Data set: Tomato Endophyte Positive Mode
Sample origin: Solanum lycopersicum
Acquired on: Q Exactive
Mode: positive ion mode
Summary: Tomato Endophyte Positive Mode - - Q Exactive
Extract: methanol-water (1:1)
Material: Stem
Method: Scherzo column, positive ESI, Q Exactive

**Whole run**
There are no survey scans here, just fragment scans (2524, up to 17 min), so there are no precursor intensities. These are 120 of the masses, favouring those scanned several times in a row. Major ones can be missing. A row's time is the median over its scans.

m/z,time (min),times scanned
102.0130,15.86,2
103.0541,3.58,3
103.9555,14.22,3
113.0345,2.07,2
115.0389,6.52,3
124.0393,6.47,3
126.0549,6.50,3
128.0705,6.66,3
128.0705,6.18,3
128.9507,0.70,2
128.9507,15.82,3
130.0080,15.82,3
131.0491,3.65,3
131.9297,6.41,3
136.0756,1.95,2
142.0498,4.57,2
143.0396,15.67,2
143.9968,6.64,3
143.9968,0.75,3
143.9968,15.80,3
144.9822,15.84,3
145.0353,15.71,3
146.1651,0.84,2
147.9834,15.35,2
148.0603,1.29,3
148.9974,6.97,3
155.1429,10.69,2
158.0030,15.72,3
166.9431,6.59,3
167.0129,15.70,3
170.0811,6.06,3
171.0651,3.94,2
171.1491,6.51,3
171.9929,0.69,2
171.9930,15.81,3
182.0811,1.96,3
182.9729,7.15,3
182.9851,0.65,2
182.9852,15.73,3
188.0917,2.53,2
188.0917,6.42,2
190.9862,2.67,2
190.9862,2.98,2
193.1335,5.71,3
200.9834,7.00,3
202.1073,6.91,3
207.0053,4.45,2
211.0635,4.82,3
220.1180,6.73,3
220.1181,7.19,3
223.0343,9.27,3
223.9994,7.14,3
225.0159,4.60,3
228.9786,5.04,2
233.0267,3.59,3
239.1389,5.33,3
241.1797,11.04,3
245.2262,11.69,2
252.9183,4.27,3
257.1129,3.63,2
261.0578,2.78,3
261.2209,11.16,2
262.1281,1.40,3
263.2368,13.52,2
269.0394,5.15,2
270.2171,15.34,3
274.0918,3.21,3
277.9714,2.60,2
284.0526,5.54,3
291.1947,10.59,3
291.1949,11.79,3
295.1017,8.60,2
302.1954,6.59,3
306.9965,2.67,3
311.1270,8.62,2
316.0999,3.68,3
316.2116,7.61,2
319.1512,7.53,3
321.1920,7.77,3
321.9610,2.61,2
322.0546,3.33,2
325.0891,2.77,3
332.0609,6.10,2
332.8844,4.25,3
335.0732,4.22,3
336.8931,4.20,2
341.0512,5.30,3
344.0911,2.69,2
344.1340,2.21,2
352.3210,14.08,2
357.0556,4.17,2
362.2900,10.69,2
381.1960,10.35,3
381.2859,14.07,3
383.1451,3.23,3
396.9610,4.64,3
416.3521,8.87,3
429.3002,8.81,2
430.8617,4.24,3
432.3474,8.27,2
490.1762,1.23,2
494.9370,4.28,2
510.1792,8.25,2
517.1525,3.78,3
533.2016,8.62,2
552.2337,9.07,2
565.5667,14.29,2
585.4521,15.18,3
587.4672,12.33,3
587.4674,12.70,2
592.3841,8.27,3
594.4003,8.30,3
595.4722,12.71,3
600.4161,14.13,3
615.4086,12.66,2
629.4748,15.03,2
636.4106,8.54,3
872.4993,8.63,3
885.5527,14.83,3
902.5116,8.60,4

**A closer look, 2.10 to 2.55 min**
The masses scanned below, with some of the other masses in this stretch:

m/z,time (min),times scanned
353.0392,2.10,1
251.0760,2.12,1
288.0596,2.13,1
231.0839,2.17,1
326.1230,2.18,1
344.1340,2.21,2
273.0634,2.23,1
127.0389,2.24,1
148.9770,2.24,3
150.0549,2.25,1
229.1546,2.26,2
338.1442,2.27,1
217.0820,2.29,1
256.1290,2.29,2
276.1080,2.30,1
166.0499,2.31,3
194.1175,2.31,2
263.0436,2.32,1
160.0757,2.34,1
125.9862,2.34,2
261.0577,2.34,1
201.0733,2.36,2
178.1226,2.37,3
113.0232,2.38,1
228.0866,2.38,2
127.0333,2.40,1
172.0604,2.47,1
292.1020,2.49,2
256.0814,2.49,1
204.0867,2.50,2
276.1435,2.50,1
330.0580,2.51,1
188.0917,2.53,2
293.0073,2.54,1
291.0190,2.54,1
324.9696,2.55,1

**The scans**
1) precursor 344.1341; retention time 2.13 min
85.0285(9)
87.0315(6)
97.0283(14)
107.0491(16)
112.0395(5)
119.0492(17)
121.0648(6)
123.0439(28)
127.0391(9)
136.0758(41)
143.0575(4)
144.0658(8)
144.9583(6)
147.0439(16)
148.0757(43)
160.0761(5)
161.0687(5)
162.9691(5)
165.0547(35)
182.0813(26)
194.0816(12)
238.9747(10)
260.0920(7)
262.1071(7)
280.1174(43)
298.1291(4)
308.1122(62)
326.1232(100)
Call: Likely formula C15H21NO8 ([M+H]+, ion C15H22NO8+). (p = 0.99). Likely class: Carboxylic acids and derivatives.
Structure candidates for C15H21NO8 [M+H]+, most likely first: N-(1-deoxy-fructopyranos-1-yl)-tyrosine betaine, O=C(O)C(Cc1ccc(O)cc1)NCC1(O)OCC(O)C(O)C1O 18% | N-Fructosyl tyrosine, O=C(O)C(Cc1ccc(O)cc1)NCC1(O)OC(CO)C(O)C1O 17% | O=C(O)C(Cc1ccc(O)cc1)NCC(=O)C(O)C(O)C(O)CO 3% | other 62%
Peak assignments: 326.1232 = C15H20NO7+ (loss of H2O) | 308.1122 = C15H18NO6+ (loss of 2 H2O) | 298.1291 = C14H20NO6+ (loss of CH2O2) | 280.1174 = C14H18NO5+ (loss of CH2O2 + H2O) | 262.1071 = C14H16NO4+ | 260.0920 = C14H14NO4+ | 194.0816 = C10H12NO3+ | 182.0813 = C9H12NO3+ | 165.0547 = C9H9O3+ | 160.0761 = C10H10NO+ | 148.0757 = C9H10NO+ | 147.0439 = C9H7O2+ | 144.0658 = C6H10NO3+ | 136.0758 = C8H10NO+ | 127.0391 = C6H7O3+ | 123.0439 = C7H7O2+ | 121.0648 = C8H9O+ | 119.0492 = C8H7O+ | 112.0395 = C5H6NO2+ | 107.0491 = C7H7O+ | 97.0283 = C5H5O2+ | 85.0285 = C4H5O2+

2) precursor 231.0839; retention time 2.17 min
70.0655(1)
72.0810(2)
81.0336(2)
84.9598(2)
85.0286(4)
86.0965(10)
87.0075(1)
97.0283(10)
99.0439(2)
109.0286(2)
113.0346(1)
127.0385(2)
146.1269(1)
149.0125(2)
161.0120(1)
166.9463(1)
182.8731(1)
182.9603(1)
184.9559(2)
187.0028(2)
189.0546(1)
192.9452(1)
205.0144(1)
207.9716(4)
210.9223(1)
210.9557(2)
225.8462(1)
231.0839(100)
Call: Fragments with one fitting formula: 113.0346 C4H5N2O2+, 81.0336 C5H5O+, 72.0810 C4H10N+, 70.0655 C4H8N+. No formula scored well. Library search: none.

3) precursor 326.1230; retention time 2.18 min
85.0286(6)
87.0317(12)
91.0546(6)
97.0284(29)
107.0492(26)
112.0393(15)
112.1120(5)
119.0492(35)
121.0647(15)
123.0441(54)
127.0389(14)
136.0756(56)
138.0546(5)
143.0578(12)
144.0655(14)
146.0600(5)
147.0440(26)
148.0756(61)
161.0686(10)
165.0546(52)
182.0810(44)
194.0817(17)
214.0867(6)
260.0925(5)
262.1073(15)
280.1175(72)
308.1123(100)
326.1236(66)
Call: Comes out with scan 1, and together they fit one molecule, C15H21NO8, as [M+H]+ there and [M+H-H2O]+ here. So this ion is probably C15H20NO7+.
Peak assignments: 326.1236 = C15H20NO7+ (precursor) | 308.1123 = C15H18NO6+ (loss of H2O) | 280.1175 = C14H18NO5+ (loss of CH2O2) | 262.1073 = C14H16NO4+ (loss of CH2O2 + H2O) | 260.0925 = C14H14NO4+ | 214.0867 = C13H12NO2+ | 194.0817 = C10H12NO3+ | 182.0810 = C9H12NO3+ | 165.0546 = C9H9O3+ | 148.0756 = C9H10NO+ | 147.0440 = C9H7O2+ | 146.0600 = C9H8NO+ | 144.0655 = C6H10NO3+ | 138.0546 = C7H8NO2+ | 136.0756 = C8H10NO+ | 127.0389 = C6H7O3+ | 123.0441 = C7H7O2+ | 121.0647 = C8H9O+ | 119.0492 = C8H7O+ | 112.1120 = C7H14N+ | 112.0393 = C5H6NO2+ | 107.0492 = C7H7O+ | 97.0284 = C5H5O2+ | 91.0546 = C7H7+ | 85.0286 = C4H5O2+

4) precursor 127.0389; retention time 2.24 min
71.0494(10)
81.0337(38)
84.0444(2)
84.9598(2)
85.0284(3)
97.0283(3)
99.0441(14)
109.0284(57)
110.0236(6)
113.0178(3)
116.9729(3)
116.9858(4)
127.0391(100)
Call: Ion formula C6H7O3+; adduct and structure open. (p = 1.00).
Peak assignments: 127.0391 = C6H7O3+ (precursor) | 109.0284 = C6H5O2+ (loss of H2O) | 99.0441 = C5H7O2+ (loss of CO) | 97.0283 = C5H5O2+ (loss of CH2O) | 85.0284 = C4H5O2+ (loss of C2H2O) | 81.0337 = C5H5O+ (loss of CH2O2) | 71.0494 = C4H7O+ (loss of C2O2)

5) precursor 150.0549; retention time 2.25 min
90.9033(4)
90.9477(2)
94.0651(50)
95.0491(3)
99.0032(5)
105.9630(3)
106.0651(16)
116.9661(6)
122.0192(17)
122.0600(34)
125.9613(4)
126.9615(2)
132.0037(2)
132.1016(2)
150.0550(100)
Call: Ion formula C8H8NO2+; adduct and structure open. Possibly formed in the source. (p = 0.94).
Peak assignments: 150.0550 = C8H8NO2+ (precursor) | 122.0600 = C7H8NO+ (loss of CO) | 106.0651 = C7H8N+ (loss of CO2) | 95.0491 = C6H7O+ (loss of C2HNO) | 94.0651 = C6H8N+ (loss of C2O2)

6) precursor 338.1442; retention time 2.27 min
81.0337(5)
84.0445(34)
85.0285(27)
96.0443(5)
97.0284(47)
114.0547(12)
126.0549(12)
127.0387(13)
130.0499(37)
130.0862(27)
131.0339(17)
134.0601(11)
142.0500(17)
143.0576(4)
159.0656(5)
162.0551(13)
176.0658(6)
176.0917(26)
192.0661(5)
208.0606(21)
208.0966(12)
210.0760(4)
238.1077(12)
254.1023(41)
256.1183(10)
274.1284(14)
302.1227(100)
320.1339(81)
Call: Likely formula C13H23NO9 ([M+H]+, ion C13H24NO9+). (p = 0.99). Likely class: Carboxylic acids and derivatives.
Structure candidates for C13H23NO9 [M+H]+, most likely first: CCOC(=O)CCC(NCC(=O)C(O)C(O)C(O)CO)C(=O)O (in silico) 15% | other 85%
Peak assignments: 320.1339 = C13H22NO8+ (loss of H2O) | 302.1227 = C13H20NO7+ (loss of 2 H2O) | 274.1284 = C12H20NO6+ (loss of CH2O2 + H2O) | 256.1183 = C12H18NO5+ | 254.1023 = C12H16NO5+ | 238.1077 = C12H16NO4+ | 210.0760 = C10H12NO4+ | 208.0966 = C11H14NO3+ | 208.0606 = C10H10NO4+ | 192.0661 = C10H10NO3+ | 176.0917 = C7H14NO4+ | 162.0551 = C9H8NO2+ | 159.0656 = C7H11O4+ | 142.0500 = C6H8NO3+ | 134.0601 = C8H8NO+ | 131.0339 = C5H7O4+ | 130.0862 = C6H12NO2+ | 130.0499 = C5H8NO3+ | 127.0387 = C6H7O3+ | 126.0549 = C6H8NO2+ | 114.0547 = C5H8NO2+ | 97.0284 = C5H5O2+ | 96.0443 = C5H6NO+ | 85.0285 = C4H5O2+ | 84.0445 = C4H6NO+ | 81.0337 = C5H5O+

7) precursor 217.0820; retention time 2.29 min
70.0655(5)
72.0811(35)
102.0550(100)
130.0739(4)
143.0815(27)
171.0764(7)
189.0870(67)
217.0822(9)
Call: Likely formula C8H12N2O5 ([M+H]+, ion C8H13N2O5+). (p = 0.86). Likely class: Carboxylic acids and derivatives.
Structure candidates, most likely first: 2-[4-(carboxymethyl)-3-oxopiperazin-1-yl]acetic acid, O=C(O)CN1CCN(CC(=O)O)C(=O)C1 as [M+H]+ 19% | Ethylenediaminetriacetic acid, O=C(O)CNCCN(CC(=O)O)CC(=O)O as [M+H-H2O]+ 13% | CC(C(=O)O)N1CC(C(=O)O)NCC1=O as [M+H]+ (in silico) 3% | other 65%
Peak assignments: 217.0822 = C8H13N2O5+ (precursor) | 189.0870 = C7H13N2O4+ (loss of CO) | 171.0764 = C7H11N2O3+ (loss of CH2O2) | 143.0815 = C6H11N2O2+ (loss of C2H2O3) | 102.0550 = C4H8NO2+ | 72.0811 = C4H10N+ | 70.0655 = C4H8N+

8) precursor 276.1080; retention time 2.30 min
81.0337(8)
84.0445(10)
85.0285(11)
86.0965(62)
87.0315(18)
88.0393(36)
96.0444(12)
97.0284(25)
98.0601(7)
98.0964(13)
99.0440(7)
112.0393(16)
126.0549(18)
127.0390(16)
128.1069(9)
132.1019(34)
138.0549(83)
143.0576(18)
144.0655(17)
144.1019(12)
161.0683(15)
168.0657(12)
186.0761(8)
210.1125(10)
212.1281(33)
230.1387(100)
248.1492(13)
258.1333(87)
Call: Ion formula C11H18NO7+; adduct and structure open. (p = 0.99).
Structure candidates, most likely first: CC(O)=NC1C2OCC(O2)C(O)C1OC(C)C(=O)O as [M+H]+ 18% | N-Acetylmuramic Acid, CC(=O)NC1C(O)OC(CO)C(O)C1OC(C)C(=O)O as [M+H-H2O]+ 16% | other 66%
Peak assignments: 186.0761 = C8H12NO4+ (loss of C3H6O3) | 168.0657 = C8H10NO3+ | 144.1019 = C7H14NO2+ | 144.0655 = C6H10NO3+ | 138.0549 = C7H8NO2+ | 132.1019 = C6H14NO2+ | 128.1069 = C7H14NO+ | 127.0390 = C6H7O3+ | 126.0549 = C6H8NO2+ | 112.0393 = C5H6NO2+ | 99.0440 = C5H7O2+ | 98.0964 = C6H12N+ | 98.0601 = C5H8NO+ | 97.0284 = C5H5O2+ | 96.0444 = C5H6NO+ | 88.0393 = C3H6NO2+ | 86.0965 = C5H12N+ | 85.0285 = C4H5O2+ | 84.0445 = C4H6NO+ | 81.0337 = C5H5O+

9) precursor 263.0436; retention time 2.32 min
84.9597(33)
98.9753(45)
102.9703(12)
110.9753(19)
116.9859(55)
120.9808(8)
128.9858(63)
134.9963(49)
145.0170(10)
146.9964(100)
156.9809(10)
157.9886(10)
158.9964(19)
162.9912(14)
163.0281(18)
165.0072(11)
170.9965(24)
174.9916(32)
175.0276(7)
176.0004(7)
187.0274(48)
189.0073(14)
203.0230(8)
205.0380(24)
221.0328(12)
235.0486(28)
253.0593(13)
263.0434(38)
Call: Probably not a sample metabolite as such: calcium adduct ion, CaC8H15O7+. (p = 0.86)

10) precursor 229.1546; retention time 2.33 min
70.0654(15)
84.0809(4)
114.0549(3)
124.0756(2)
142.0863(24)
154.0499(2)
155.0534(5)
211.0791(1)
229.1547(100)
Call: Tentative composition C11H21N2O3+. (p = 0.79).
Structure candidates for C11H20N2O3 [M]+, most likely first: Tmap, CC(C(=O)N1CCCC1C(=O)[O-])[N+](C)(C)C 36% | other 64%
Peak assignments: 229.1547 = C11H21N2O3+ (precursor) | 142.0863 = C7H12NO2+ (loss of C4H9NO) | 124.0756 = C7H10NO+ | 114.0549 = C5H8NO2+ | 84.0809 = C5H10N+ | 70.0654 = C4H8N+

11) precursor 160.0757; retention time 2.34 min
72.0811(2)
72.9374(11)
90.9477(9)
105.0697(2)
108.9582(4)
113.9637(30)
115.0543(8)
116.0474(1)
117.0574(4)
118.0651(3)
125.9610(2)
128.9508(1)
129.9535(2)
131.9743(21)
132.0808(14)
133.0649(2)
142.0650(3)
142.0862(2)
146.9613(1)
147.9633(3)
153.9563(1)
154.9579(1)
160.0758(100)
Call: Ion formula C10H10NO+; adduct and structure open.

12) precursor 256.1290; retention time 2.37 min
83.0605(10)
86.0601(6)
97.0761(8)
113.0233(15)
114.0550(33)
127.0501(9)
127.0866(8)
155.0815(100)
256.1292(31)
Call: Ion formula C11H18N3O4+; adduct and structure open. (p = 0.96). Likely class: Carboxylic acids and derivatives.
Peak assignments: 256.1292 = C11H18N3O4+ (precursor) | 155.0815 = C7H11N2O2+ | 127.0866 = C6H11N2O+ | 127.0501 = C5H7N2O2+ | 114.0550 = C5H8NO2+ | 113.0233 = C5H5O3+ | 97.0761 = C5H9N2+ | 86.0601 = C4H8NO+ | 83.0605 = C4H7N2+

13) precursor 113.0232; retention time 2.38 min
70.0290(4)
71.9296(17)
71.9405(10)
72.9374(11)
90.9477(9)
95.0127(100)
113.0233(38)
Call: Tentatively 2-Furoic acid, O=C(O)c1ccco1 or a related isomer (C5H4O3, [M+H]+). (p = 0.53). Likely class: Furans.
Structure candidates for C5H4O3 [M+H]+, most likely first: 2-Furoic acid, O=C(O)c1ccco1 42% | 3-Furoic acid, O=C(O)c1ccoc1 3% | other 55%
Peak assignments: 113.0233 = C5H5O3+ (precursor) | 95.0127 = C5H3O2+ (loss of H2O)

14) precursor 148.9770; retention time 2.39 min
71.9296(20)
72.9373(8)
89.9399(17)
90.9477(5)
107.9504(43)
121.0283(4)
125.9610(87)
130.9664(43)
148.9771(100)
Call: Probably not a sample metabolite as such: iron adduct ion, FeC2H7NO3+. (p = 0.97)

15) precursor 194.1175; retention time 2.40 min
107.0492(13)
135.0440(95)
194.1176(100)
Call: Ion formula C11H16NO2+; adduct and structure open. (p = 0.99).
Peak assignments: 194.1176 = C11H16NO2+ (precursor) | 135.0440 = C8H7O2+ (loss of C3H9N) | 107.0492 = C7H7O+ (loss of C4H9NO)

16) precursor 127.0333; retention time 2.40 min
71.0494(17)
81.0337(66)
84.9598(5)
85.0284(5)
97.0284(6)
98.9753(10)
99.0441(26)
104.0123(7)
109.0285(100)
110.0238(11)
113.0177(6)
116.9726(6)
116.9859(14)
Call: No formula scored well. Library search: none.

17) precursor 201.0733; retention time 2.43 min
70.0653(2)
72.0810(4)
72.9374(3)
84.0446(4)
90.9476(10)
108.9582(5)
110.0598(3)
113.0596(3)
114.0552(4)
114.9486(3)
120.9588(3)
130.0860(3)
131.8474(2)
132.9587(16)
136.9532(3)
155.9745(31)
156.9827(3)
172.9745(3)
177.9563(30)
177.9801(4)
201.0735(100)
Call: Reads as inorganic or metal-containing ion. This scan alone may not settle the call. (p = 0.78)

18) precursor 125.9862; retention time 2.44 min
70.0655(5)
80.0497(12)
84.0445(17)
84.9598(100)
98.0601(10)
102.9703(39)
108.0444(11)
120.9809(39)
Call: Probably not a sample metabolite as such: calcium adduct ion, CaC3H4NO2+. (p = 0.65)

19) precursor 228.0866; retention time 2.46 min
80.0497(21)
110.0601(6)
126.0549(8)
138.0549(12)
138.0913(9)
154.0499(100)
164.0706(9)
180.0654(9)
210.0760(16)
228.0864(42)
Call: Ion formula C10H14NO5+; adduct and structure open. (p = 0.99).
Peak assignments: 228.0864 = C10H14NO5+ (precursor) | 210.0760 = C10H12NO4+ (loss of H2O) | 180.0654 = C9H10NO3+ (loss of CH4O2) | 164.0706 = C9H10NO2+ (loss of CH2O2 + H2O) | 154.0499 = C7H8NO3+ (loss of C3H6O2) | 138.0913 = C8H12NO+ (loss of C2H2O4) | 138.0549 = C7H8NO2+ (loss of C3H6O3) | 126.0549 = C6H8NO2+ | 110.0601 = C6H8NO+ | 80.0497 = C5H6N+

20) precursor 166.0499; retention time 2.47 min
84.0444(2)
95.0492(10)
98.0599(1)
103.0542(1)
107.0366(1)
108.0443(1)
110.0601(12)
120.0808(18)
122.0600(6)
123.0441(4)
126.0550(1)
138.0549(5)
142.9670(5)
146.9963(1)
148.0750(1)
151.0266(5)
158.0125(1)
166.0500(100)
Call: Likely formula C8H7NO3 ([M+H]+, ion C8H8NO3+). (p = 0.87).
Structure candidates for C8H7NO3 [M+H]+, most likely first: Coixol, COc1ccc2nc(O)oc2c1 45% | 5-methoxy-3H-1,3-benzoxazol-2-one, COc1ccc2oc(=O)[nH]c2c1 11% | other 44%
Peak assignments: 166.0500 = C8H8NO3+ (precursor) | 151.0266 = C7H5NO3+• | 138.0549 = C7H8NO2+ (loss of CO) | 123.0441 = C7H7O2+ (loss of HNCO) | 122.0600 = C7H8NO+ (loss of CO2) | 110.0601 = C6H8NO+ (loss of C2O2) | 108.0443 = C6H6NO+ (loss of C2H2O2) | 95.0492 = C6H7O+ (loss of C2HNO2) | 84.0444 = C4H6NO+ (loss of C4H2O2)

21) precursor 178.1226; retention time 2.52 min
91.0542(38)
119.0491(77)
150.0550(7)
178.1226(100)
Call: Ion formula C11H16NO+; adduct and structure open. (p = 1.00).
Structure candidates for C11H16NO [M]+, most likely first: [(E)-2-(4-hydroxyphenyl)ethenyl]-trimethylazanium, C[N+](C)(C)C=Cc1ccc(O)cc1 12% | trimethyl(phenacyl)azanium, C[N+](C)(C)CC(=O)c1ccccc1 10% | trimethyl-(4-methylbenzoyl)azanium, Cc1ccc(C(=O)[N+](C)(C)C)cc1 6% | (2-formylphenyl)methyl-trimethylazanium, C[N+](C)(C)Cc1ccccc1C=O 5% | other 67%
Peak assignments: 178.1226 = C11H16NO+ (precursor) | 119.0491 = C8H7O+ (loss of C3H9N) | 91.0542 = C7H7+ (loss of C4H9NO)

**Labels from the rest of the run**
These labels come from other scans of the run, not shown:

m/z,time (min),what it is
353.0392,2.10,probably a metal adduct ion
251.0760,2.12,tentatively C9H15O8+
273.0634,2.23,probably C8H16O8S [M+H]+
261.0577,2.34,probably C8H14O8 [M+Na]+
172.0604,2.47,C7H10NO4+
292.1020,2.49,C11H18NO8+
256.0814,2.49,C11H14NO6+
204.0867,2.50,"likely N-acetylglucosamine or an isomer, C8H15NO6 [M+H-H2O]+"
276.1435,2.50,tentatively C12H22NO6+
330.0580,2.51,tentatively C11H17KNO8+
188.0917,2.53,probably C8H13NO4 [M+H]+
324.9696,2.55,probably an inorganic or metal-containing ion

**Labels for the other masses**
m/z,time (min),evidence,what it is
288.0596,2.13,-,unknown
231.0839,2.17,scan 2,unknown
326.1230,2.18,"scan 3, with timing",probably [M+H-H2O]+ of the molecule that gives 344.1340 (C15H21NO8)
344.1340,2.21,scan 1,probably C15H21NO8 [M+H]+
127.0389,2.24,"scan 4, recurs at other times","C6H7O3+ (perhaps background, or a peak's tail)"
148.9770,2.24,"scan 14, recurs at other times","probably an iron adduct ion (perhaps background, or a peak's tail)"
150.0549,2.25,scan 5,probably C8H8NO2+
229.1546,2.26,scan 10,tentatively C11H21N2O3+
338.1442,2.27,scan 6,probably C13H23NO9 [M+H]+
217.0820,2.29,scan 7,probably C8H12N2O5 [M+H]+
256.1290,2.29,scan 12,C11H18N3O4+
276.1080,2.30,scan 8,C11H18NO7+
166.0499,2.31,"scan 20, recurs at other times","probably C8H7NO3 [M+H]+ (perhaps background, or a peak's tail)"
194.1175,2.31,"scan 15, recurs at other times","C11H16NO2+ (perhaps background, or a peak's tail)"
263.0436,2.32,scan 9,probably a calcium adduct ion
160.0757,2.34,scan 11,probably C10H10NO+
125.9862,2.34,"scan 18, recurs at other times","probably a calcium adduct ion (perhaps background, or a peak's tail)"
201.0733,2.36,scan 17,probably an inorganic or metal-containing ion
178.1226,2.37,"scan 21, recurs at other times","C11H16NO+ (perhaps background, or a peak's tail)"
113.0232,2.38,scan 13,"tentatively 2-Furoic acid or an isomer, C5H4O3 [M+H]+"
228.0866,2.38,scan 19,C10H14NO5+
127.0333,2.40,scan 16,unknown
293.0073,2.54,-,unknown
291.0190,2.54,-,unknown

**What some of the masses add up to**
- At 2.21 min, 2 masses probably come from one molecule, C15H21NO8: 344.1340 [M+H]+ and 326.1230 [M+H-H2O]+.